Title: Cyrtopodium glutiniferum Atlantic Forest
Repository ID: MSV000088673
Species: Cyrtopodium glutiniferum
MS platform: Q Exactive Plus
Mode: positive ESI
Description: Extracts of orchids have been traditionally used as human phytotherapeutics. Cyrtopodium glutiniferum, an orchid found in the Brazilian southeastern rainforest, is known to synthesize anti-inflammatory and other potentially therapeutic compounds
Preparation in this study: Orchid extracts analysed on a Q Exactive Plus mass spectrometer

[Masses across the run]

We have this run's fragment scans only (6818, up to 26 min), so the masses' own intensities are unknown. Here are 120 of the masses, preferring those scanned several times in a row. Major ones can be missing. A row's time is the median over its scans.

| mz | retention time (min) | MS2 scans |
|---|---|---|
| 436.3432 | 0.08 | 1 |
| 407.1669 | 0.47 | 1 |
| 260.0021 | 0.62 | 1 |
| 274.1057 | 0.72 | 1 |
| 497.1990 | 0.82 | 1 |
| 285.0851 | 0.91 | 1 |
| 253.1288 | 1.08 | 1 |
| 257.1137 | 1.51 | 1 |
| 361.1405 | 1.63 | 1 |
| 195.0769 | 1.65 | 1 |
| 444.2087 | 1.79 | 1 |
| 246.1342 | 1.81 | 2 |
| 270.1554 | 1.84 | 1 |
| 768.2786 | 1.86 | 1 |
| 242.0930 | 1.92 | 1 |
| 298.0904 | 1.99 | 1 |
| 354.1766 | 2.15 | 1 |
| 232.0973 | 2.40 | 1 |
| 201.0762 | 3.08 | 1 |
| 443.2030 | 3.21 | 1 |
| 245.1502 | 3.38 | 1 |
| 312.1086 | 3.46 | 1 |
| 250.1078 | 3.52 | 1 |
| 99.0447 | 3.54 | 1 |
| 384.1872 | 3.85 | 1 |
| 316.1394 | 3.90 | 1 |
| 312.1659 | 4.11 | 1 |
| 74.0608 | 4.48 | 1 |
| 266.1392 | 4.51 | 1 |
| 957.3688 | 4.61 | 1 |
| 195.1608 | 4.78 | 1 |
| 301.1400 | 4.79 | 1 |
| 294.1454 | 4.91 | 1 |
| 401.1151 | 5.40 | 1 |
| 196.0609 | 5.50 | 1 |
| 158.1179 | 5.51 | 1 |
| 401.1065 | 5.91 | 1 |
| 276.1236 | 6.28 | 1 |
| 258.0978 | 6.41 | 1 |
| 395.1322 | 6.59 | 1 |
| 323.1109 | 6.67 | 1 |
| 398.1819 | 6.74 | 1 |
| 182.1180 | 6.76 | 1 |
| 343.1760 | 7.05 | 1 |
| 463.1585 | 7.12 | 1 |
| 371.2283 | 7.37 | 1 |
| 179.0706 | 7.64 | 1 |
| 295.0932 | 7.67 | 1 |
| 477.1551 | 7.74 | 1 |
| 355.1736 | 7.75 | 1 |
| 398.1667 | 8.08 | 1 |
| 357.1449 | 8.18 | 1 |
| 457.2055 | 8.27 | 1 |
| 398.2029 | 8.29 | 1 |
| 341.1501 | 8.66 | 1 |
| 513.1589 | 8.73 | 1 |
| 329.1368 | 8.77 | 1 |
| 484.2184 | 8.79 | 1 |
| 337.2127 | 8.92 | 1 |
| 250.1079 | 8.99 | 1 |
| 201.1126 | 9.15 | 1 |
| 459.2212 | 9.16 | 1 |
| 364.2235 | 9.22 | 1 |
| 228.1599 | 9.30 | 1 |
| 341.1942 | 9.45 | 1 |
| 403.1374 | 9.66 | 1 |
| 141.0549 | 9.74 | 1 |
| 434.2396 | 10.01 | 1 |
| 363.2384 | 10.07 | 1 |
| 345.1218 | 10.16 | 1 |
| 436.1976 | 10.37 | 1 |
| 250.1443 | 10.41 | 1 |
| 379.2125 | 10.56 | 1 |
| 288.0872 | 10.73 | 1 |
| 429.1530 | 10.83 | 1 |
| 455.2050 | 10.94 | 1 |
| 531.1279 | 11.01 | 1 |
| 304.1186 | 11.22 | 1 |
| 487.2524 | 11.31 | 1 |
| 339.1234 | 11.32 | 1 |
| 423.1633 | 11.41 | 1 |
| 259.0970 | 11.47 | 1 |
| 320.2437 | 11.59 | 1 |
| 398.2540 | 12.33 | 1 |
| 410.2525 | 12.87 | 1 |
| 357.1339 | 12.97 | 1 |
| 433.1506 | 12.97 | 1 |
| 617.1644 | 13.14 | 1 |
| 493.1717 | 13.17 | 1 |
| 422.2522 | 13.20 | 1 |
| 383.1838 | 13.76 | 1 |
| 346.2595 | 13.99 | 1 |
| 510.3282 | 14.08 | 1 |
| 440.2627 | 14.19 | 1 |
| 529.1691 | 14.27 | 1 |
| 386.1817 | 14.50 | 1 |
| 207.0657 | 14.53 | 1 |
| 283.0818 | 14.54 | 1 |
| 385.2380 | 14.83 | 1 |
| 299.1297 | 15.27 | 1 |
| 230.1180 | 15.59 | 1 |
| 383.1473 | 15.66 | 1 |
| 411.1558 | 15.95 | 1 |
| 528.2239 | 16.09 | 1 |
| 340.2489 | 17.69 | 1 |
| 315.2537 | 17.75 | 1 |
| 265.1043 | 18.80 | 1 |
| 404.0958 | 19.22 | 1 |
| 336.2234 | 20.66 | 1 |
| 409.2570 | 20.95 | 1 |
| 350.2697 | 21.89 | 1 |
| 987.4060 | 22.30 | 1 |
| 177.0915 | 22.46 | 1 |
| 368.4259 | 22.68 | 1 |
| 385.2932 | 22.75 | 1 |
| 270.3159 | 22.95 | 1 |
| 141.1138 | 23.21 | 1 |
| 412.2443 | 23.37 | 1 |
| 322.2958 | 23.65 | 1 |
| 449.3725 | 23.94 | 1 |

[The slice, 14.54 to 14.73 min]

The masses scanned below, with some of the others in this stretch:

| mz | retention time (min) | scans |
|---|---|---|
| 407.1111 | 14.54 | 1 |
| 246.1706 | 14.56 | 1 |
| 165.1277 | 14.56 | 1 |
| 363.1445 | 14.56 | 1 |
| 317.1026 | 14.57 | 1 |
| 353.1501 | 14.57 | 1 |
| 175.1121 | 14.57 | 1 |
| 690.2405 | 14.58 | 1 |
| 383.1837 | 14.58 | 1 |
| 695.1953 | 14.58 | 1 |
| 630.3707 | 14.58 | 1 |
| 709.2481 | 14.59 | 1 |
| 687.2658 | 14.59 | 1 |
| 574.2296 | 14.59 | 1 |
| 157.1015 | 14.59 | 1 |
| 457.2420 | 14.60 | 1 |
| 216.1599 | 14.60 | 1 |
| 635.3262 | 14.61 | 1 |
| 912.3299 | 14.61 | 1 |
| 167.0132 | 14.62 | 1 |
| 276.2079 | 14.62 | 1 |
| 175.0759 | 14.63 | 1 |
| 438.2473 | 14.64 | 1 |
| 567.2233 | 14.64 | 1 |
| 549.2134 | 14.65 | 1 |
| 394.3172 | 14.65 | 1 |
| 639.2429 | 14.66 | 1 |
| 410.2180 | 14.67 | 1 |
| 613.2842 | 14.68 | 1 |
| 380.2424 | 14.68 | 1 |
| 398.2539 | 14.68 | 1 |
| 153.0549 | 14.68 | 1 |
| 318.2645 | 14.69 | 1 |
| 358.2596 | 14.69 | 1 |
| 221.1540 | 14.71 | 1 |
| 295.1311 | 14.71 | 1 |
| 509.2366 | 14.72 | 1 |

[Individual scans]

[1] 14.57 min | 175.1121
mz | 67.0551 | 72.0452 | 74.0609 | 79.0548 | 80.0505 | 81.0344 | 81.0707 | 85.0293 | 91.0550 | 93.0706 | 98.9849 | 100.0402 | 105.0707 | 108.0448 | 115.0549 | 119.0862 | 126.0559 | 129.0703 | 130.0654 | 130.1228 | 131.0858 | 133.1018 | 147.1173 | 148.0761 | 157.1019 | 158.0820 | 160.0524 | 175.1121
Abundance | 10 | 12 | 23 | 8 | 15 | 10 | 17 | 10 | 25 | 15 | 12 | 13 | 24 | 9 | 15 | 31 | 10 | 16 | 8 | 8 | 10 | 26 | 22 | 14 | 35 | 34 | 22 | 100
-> Losses from the precursor: H2O to 157.1019, CO to 147.1173, C2H2O to 133.1018, C2H6O to 129.0703. Fragments with one fitting formula: 157.1019 C12H13+, 147.1173 C11H15+, 133.1018 C10H13+, 131.0858 C10H11+, 130.0654 C9H8N+, 129.0703 C10H9+, 119.0862 C9H11+, 115.0549 C9H7+, 105.0707 C8H9+, 93.0706 C7H9+, 91.0550 C7H7+, 81.0707 C6H9+, 81.0344 C5H5O+, 79.0548 C6H7+. Possible markers: 130.0654 (indole methylene), 91.0550 (benzyl or tropylium).

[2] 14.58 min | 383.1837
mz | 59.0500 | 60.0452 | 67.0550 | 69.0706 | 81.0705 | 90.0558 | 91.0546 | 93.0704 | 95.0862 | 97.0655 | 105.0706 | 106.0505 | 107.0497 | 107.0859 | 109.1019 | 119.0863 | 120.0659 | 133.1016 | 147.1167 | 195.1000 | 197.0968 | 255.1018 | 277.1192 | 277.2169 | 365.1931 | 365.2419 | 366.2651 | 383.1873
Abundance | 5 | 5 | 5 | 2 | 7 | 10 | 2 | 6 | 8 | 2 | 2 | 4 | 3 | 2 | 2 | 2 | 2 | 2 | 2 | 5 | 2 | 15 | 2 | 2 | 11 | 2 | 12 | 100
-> Best ion formula, uncertain: C18H32KO6+. Another ion of the same compound would help confirm this.

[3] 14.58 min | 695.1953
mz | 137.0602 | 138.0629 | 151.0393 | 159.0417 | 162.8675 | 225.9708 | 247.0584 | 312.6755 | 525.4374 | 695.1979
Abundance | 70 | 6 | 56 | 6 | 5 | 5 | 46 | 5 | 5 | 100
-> Ion C33H36NaO15+, likely [M+Na]+ of C33H36O15; structure open. Another ion of the same compound would help confirm this. (p = 0.87).
Peaks: 137.0602 C8H9O2+ | 151.0393 C8H7O3+ | 159.0417 C8H8NaO2+ | 247.0584 C11H12NaO5+ | 695.1979 C33H36NaO15+ precursor

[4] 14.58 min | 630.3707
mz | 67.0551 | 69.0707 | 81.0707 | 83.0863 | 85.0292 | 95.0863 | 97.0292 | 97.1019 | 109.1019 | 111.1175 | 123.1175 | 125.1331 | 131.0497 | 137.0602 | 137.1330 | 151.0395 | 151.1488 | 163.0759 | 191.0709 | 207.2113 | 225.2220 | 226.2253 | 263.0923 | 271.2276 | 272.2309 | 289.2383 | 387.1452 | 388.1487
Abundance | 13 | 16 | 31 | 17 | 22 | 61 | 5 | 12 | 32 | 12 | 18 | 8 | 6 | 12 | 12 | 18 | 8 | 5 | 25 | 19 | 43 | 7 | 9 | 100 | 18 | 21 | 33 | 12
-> Ion C28H56NO14+, likely [M+NH4]+ of C28H52O14; structure open. Another ion of the same compound would help confirm this. (p = 0.87).
Peaks: 67.0551 C5H7+ | 69.0707 C5H9+ | 81.0707 C6H9+ | 83.0863 C6H11+ | 85.0292 C4H5O2+ | 95.0863 C7H11+ | 97.0292 C5H5O2+ | 97.1019 C7H13+ | 109.1019 C8H13+ | 111.1175 C8H15+ | 123.1175 C9H15+ | 125.1331 C9H17+ | 131.0497 C9H7O+ | 137.0602 C8H9O2+ | 137.1330 C10H17+ | 151.0395 C8H7O3+ | 151.1488 C11H19+ | 163.0759 C10H11O2+ | 191.0709 C11H11O3+ | 207.2113 C15H27+ | 225.2220 C15H29O+ | 263.0923 C14H15O5+ | 271.2276 C16H31O3+ | 289.2383 C16H33O4+

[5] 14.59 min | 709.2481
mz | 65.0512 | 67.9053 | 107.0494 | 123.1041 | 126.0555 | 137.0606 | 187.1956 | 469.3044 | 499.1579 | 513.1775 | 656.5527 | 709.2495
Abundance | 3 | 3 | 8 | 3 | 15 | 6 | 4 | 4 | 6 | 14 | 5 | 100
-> Fragments with one fitting formula: 137.0606 C8H9O2+, 126.0555 C6H8NO2+, 107.0494 C7H7O+.

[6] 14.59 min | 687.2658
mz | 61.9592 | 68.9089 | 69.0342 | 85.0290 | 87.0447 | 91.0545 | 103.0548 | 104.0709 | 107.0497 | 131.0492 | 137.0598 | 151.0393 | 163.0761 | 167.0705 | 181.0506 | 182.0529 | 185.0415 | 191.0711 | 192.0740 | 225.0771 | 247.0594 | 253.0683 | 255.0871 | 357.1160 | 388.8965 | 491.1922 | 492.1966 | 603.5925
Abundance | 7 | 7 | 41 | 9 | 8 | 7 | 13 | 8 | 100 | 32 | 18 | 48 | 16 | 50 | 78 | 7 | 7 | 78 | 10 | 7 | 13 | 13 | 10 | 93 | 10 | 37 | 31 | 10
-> Fragments with one fitting formula: 107.0497 C7H7O+, 104.0709 C4H10NO2+, 103.0548 C8H7+, 91.0545 C7H7+, 87.0447 C4H7O2+, 85.0290 C4H5O2+, 69.0342 C4H5O+.

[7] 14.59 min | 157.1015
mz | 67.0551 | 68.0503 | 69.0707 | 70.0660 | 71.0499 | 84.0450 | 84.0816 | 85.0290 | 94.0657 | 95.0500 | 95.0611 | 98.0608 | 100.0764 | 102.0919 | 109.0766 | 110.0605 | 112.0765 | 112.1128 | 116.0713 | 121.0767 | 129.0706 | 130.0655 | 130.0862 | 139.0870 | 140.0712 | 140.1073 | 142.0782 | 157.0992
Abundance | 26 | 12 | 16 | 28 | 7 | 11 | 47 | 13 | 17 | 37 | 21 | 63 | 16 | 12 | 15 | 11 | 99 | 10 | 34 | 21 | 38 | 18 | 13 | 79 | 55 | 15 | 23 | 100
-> Losses from the precursor: C2H4 to 129.0706. Fragments with one fitting formula: 129.0706 C10H9+, 69.0707 C5H9+.

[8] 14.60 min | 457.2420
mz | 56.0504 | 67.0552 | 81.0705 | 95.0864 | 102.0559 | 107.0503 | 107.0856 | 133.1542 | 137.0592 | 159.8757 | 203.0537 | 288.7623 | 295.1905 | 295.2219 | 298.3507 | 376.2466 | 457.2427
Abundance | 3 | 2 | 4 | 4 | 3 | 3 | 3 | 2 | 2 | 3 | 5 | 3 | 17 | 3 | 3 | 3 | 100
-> Best ion formula, uncertain: C21H38NaO9+. A better scan would help confirm this. (p = 0.72).
Peaks: 67.0552 C5H7+ | 81.0705 C6H9+ | 95.0864 C7H11+ | 107.0503 C7H7O+ | 107.0856 C8H11+ | 203.0537 C6H12NaO6+ | 295.1905 C15H28NaO4+ | 457.2427 C21H38NaO9+ precursor

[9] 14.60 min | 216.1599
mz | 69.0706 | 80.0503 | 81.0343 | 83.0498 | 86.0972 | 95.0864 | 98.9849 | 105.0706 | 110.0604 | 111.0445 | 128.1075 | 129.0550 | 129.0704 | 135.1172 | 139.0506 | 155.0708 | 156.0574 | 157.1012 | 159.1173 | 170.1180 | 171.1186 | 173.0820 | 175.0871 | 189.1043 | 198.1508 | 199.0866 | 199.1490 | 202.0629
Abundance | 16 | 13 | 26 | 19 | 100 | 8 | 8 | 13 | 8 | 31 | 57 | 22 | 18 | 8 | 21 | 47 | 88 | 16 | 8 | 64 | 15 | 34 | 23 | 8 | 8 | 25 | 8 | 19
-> Ion C11H22NO3+, likely [M+H]+ of C11H21NO3; structure open. (p = 0.88).
Possible structures for C11H21NO3 [M+H]+ (probability): Ethyl 3-(N-butylacetamido)propionate, CCCCN(CCC(=O)OCC)C(C)=O 24% | other 76%
Peaks: 69.0706 C5H9+ | 80.0503 C5H6N+ | 81.0343 C5H5O+ | 83.0498 C5H7O+ | 86.0972 C5H12N+ | 95.0864 C7H11+ | 105.0706 C8H9+ | 110.0604 C6H8NO+ | 111.0445 C6H7O2+ | 128.1075 C7H14NO+ (C4H8O2 lost) | 129.0550 C6H9O3+ (C5H13N lost) | 135.1172 C10H15+ | 170.1180 C9H16NO2+ (C2H6O lost) | 198.1508 C11H20NO2+ (H2O lost)

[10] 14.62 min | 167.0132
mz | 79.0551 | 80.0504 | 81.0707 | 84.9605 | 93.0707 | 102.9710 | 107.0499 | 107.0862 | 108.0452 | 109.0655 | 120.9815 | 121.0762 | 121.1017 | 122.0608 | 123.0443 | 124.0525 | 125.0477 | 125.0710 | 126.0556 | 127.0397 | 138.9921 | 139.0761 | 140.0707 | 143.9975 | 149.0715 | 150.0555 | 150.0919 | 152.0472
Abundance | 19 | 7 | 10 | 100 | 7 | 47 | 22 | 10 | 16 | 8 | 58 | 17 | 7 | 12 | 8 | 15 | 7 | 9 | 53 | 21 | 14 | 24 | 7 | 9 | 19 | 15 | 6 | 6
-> Not annotated.

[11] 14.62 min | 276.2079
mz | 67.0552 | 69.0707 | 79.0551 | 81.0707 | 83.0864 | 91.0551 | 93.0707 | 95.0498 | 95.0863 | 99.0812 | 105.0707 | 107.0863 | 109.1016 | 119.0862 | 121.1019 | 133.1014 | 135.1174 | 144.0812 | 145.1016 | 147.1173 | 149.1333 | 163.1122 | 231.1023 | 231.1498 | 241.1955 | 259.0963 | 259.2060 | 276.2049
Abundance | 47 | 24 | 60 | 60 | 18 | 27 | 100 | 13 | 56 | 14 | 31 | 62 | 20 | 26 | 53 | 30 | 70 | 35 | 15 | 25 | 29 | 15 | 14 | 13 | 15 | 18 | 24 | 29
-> Losses from the precursor: C2H7N to 231.1498. Fragments with one fitting formula: 163.1122 C11H15O+, 149.1333 C11H17+, 147.1173 C11H15+, 145.1016 C11H13+, 144.0812 C10H10N+, 135.1174 C10H15+, 133.1014 C10H13+, 121.1019 C9H13+, 119.0862 C9H11+, 109.1016 C8H13+, 107.0863 C8H11+, 105.0707 C8H9+, 99.0812 C6H11O+, 95.0863 C7H11+, 95.0498 C6H7O+, 93.0707 C7H9+, 91.0551 C7H7+, 83.0864 C6H11+, 81.0707 C6H9+, 79.0551 C6H7+. Possible markers: 91.0551 (benzyl or tropylium). Formula candidates: C16H26N3O+ 0.37.

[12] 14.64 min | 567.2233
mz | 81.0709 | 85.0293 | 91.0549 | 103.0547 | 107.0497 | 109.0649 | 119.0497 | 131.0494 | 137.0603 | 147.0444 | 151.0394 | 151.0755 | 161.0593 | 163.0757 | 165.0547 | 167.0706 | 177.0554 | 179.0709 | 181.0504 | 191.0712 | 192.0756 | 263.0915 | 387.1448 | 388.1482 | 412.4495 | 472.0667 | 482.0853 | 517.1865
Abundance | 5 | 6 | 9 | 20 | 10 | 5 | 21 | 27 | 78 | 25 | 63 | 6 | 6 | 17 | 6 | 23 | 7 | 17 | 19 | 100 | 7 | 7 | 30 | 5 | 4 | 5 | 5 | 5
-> Fragments with one fitting formula: 151.0394 C8H7O3+, 131.0494 C9H7O+, 107.0497 C7H7O+, 103.0547 C8H7+, 91.0549 C7H7+, 85.0293 C4H5O2+.

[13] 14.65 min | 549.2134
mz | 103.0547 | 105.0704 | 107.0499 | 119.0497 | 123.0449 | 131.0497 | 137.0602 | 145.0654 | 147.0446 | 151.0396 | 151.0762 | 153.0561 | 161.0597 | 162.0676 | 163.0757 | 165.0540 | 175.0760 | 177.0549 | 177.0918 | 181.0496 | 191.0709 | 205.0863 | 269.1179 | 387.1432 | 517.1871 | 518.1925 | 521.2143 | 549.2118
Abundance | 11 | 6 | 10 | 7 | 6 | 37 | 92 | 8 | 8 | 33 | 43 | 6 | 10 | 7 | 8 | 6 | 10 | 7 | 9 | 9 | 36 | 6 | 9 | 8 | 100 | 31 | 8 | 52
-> Fragments with one fitting formula: 151.0762 C9H11O2+, 123.0449 C7H7O2+, 107.0499 C7H7O+, 105.0704 C8H9+, 103.0547 C8H7+.

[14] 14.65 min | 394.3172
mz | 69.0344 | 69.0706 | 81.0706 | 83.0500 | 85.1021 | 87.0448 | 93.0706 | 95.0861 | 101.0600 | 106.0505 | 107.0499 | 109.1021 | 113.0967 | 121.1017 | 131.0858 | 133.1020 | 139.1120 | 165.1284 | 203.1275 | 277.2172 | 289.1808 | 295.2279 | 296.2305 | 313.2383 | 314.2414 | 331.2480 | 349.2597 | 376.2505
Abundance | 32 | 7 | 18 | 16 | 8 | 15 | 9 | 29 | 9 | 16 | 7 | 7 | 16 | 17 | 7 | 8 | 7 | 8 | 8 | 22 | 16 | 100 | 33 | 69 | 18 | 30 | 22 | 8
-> Best ion formula, uncertain: C20H44NO6+. Another ion of the same compound would help confirm this. (p = 0.69).
Peaks: 69.0344 C4H5O+ | 69.0706 C5H9+ | 81.0706 C6H9+ | 83.0500 C5H7O+ | 85.1021 C6H13+ | 87.0448 C4H7O2+ | 93.0706 C7H9+ | 95.0861 C7H11+ | 101.0600 C5H9O2+ | 106.0505 C3H8NO3+ | 107.0499 C7H7O+ | 109.1021 C8H13+ | 113.0967 C7H13O+ | 121.1017 C9H13+ | 131.0858 C10H11+ | 133.1020 C10H13+ | 139.1120 C9H15O+ | 165.1284 C11H17O+ | 277.2172 C18H29O2+ | 295.2279 C18H31O3+ | 313.2383 C18H33O4+ | 349.2597 C18H37O6+ (C2H7N lost)

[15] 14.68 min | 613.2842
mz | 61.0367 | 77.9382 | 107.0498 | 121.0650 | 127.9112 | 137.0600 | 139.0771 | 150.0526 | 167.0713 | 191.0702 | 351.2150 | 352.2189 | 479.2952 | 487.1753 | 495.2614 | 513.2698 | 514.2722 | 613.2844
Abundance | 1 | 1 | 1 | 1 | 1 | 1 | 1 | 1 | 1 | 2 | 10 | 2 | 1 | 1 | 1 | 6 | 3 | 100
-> Ion C28H46NaO13+, likely [M+Na]+ of C28H46O13; structure open.

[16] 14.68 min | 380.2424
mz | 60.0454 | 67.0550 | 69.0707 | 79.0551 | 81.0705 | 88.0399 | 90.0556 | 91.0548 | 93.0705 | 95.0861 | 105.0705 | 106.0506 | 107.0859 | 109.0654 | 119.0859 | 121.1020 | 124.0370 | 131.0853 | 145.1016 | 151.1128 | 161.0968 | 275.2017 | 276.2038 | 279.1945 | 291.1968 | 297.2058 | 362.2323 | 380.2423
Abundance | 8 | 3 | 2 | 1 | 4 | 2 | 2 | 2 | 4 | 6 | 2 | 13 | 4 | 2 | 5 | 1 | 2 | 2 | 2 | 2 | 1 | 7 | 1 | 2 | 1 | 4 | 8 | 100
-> Losses from the precursor: H2O to 362.2323. Fragments with one fitting formula: 151.1128 C10H15O+, 145.1016 C11H13+, 121.1020 C9H13+, 119.0859 C9H11+, 109.0654 C7H9O+, 107.0859 C8H11+, 106.0506 C3H8NO3+, 105.0705 C8H9+, 95.0861 C7H11+, 93.0705 C7H9+, 91.0548 C7H7+, 90.0556 C3H8NO2+, 88.0399 C3H6NO2+, 81.0705 C6H9+, 79.0551 C6H7+, 69.0707 C5H9+, 67.0550 C5H7+. Possible markers: 91.0548 (benzyl or tropylium).

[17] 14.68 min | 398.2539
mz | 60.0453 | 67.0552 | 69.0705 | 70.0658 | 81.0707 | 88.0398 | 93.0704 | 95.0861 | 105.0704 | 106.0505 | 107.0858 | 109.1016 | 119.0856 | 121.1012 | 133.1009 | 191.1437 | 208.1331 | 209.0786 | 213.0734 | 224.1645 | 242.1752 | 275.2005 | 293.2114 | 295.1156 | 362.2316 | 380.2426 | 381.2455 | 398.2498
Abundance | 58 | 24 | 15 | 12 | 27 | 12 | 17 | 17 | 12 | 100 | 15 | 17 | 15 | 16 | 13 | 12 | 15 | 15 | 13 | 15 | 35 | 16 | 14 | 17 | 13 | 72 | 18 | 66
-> Ion C21H36NO6+, likely [M+H]+ of C21H35NO6; structure open. (p = 0.83).
Peaks: 60.0453 C2H6NO+ | 67.0552 C5H7+ | 69.0705 C5H9+ | 70.0658 C4H8N+ | 81.0707 C6H9+ | 88.0398 C3H6NO2+ | 93.0704 C7H9+ | 95.0861 C7H11+ | 105.0704 C8H9+ | 106.0505 C3H8NO3+ | 107.0858 C8H11+ | 109.1016 C8H13+ | 119.0856 C9H11+ | 121.1012 C9H13+ | 133.1009 C10H13+ | 191.1437 C13H19O+

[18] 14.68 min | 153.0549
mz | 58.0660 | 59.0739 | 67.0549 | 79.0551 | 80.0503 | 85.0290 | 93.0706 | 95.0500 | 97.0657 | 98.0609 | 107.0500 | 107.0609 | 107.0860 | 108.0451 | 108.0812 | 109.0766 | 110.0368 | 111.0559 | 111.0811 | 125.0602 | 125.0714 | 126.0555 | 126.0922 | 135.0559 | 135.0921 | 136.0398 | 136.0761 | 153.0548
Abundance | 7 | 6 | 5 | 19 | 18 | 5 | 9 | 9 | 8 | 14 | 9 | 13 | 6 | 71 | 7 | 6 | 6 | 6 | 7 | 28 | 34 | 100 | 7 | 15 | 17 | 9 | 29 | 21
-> Ion C8H9O3+, likely [M+H]+ of C8H8O3; structure open. Much of the strong signal is not assigned to this ion.

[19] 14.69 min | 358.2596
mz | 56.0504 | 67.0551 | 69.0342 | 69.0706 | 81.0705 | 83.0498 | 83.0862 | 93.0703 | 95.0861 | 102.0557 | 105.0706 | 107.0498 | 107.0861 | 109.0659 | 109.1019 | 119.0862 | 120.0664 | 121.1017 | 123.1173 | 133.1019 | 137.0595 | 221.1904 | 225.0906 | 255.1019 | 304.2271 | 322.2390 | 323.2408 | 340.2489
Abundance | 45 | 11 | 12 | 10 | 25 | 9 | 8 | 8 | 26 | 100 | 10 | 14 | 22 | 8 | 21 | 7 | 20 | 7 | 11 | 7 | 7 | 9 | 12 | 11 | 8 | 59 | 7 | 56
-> Ion C19H36NO5+, likely [M+H]+ of C19H35NO5; structure open. (p = 0.90).
Peaks: 56.0504 C3H6N+ | 67.0551 C5H7+ | 69.0342 C4H5O+ | 69.0706 C5H9+ | 81.0705 C6H9+ | 83.0498 C5H7O+ | 83.0862 C6H11+ | 93.0703 C7H9+ | 95.0861 C7H11+ | 102.0557 C4H8NO2+ | 105.0706 C8H9+ | 107.0498 C7H7O+ | 107.0861 C8H11+ | 109.0659 C7H9O+ | 109.1019 C8H13+ | 119.0862 C9H11+ | 120.0664 C4H10NO3+ | 121.1017 C9H13+ | 123.1173 C9H15+ | 133.1019 C10H13+ | 137.0595 C8H9O2+ | 221.1904 C15H25O+ | 322.2390 C19H32NO3+ (2 H2O lost)

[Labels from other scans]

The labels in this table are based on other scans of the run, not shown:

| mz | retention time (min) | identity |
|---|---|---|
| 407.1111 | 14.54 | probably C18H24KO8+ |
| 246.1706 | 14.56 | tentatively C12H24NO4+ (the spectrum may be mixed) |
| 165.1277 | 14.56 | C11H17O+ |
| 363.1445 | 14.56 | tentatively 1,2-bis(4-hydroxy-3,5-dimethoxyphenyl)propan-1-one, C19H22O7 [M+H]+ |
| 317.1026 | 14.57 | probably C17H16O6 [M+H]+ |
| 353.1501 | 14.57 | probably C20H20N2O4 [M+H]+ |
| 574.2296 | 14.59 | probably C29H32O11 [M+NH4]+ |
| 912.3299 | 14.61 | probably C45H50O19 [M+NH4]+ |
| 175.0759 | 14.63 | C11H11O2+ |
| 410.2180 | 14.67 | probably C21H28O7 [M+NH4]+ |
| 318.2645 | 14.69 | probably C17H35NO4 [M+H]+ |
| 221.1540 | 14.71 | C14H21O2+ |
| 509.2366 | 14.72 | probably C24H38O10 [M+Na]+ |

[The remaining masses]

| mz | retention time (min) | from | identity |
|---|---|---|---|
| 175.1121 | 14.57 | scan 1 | unknown |
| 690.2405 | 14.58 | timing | probably [M+NH4]+ of the molecule that gives 695.1953 (C33H36O15) |
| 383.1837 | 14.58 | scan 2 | tentatively C18H32KO6+ |
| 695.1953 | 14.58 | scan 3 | probably C33H36O15 [M+Na]+ |
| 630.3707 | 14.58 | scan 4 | probably C28H52O14 [M+NH4]+ |
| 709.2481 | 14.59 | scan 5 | unknown |
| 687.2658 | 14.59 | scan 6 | unknown |
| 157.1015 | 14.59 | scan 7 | unknown |
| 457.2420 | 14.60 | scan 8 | tentatively C21H38NaO9+ |
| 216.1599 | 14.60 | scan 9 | probably C11H21NO3 [M+H]+ |
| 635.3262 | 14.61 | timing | probably [M+Na]+ of the molecule that gives 630.3707 (C28H52O14) |
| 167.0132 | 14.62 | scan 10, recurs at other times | unknown (perhaps background, or a peak's tail) |
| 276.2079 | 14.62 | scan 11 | unknown |
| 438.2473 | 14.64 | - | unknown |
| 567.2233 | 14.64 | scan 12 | unknown |
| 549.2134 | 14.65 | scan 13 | unknown |
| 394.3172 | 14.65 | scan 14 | tentatively C20H44NO6+ |
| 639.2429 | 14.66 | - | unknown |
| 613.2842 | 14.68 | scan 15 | probably C28H46O13 [M+Na]+ |
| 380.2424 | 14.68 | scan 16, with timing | probably [M+Na]+ of the molecule that gives 358.2596 (C19H35NO5) |
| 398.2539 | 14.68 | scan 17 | probably C21H35NO6 [M+H]+ |
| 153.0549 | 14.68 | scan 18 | probably C8H8O3 [M+H]+ (the spectrum may be mixed) |
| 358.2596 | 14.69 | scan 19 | probably C19H35NO5 [M+H]+ |
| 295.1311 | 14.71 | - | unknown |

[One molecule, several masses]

- At 14.58 min, 2 masses probably come from one molecule, C33H36O15: 695.1953 [M+Na]+ and 690.2405 [M+NH4]+.
- At 14.58 min, 2 masses probably come from one molecule, C28H52O14: 630.3707 [M+NH4]+ and 635.3262 [M+Na]+.
- At 14.69 min, 2 masses probably come from one molecule, C19H35NO5: 358.2596 [M+H]+ and 380.2424 [M+Na]+.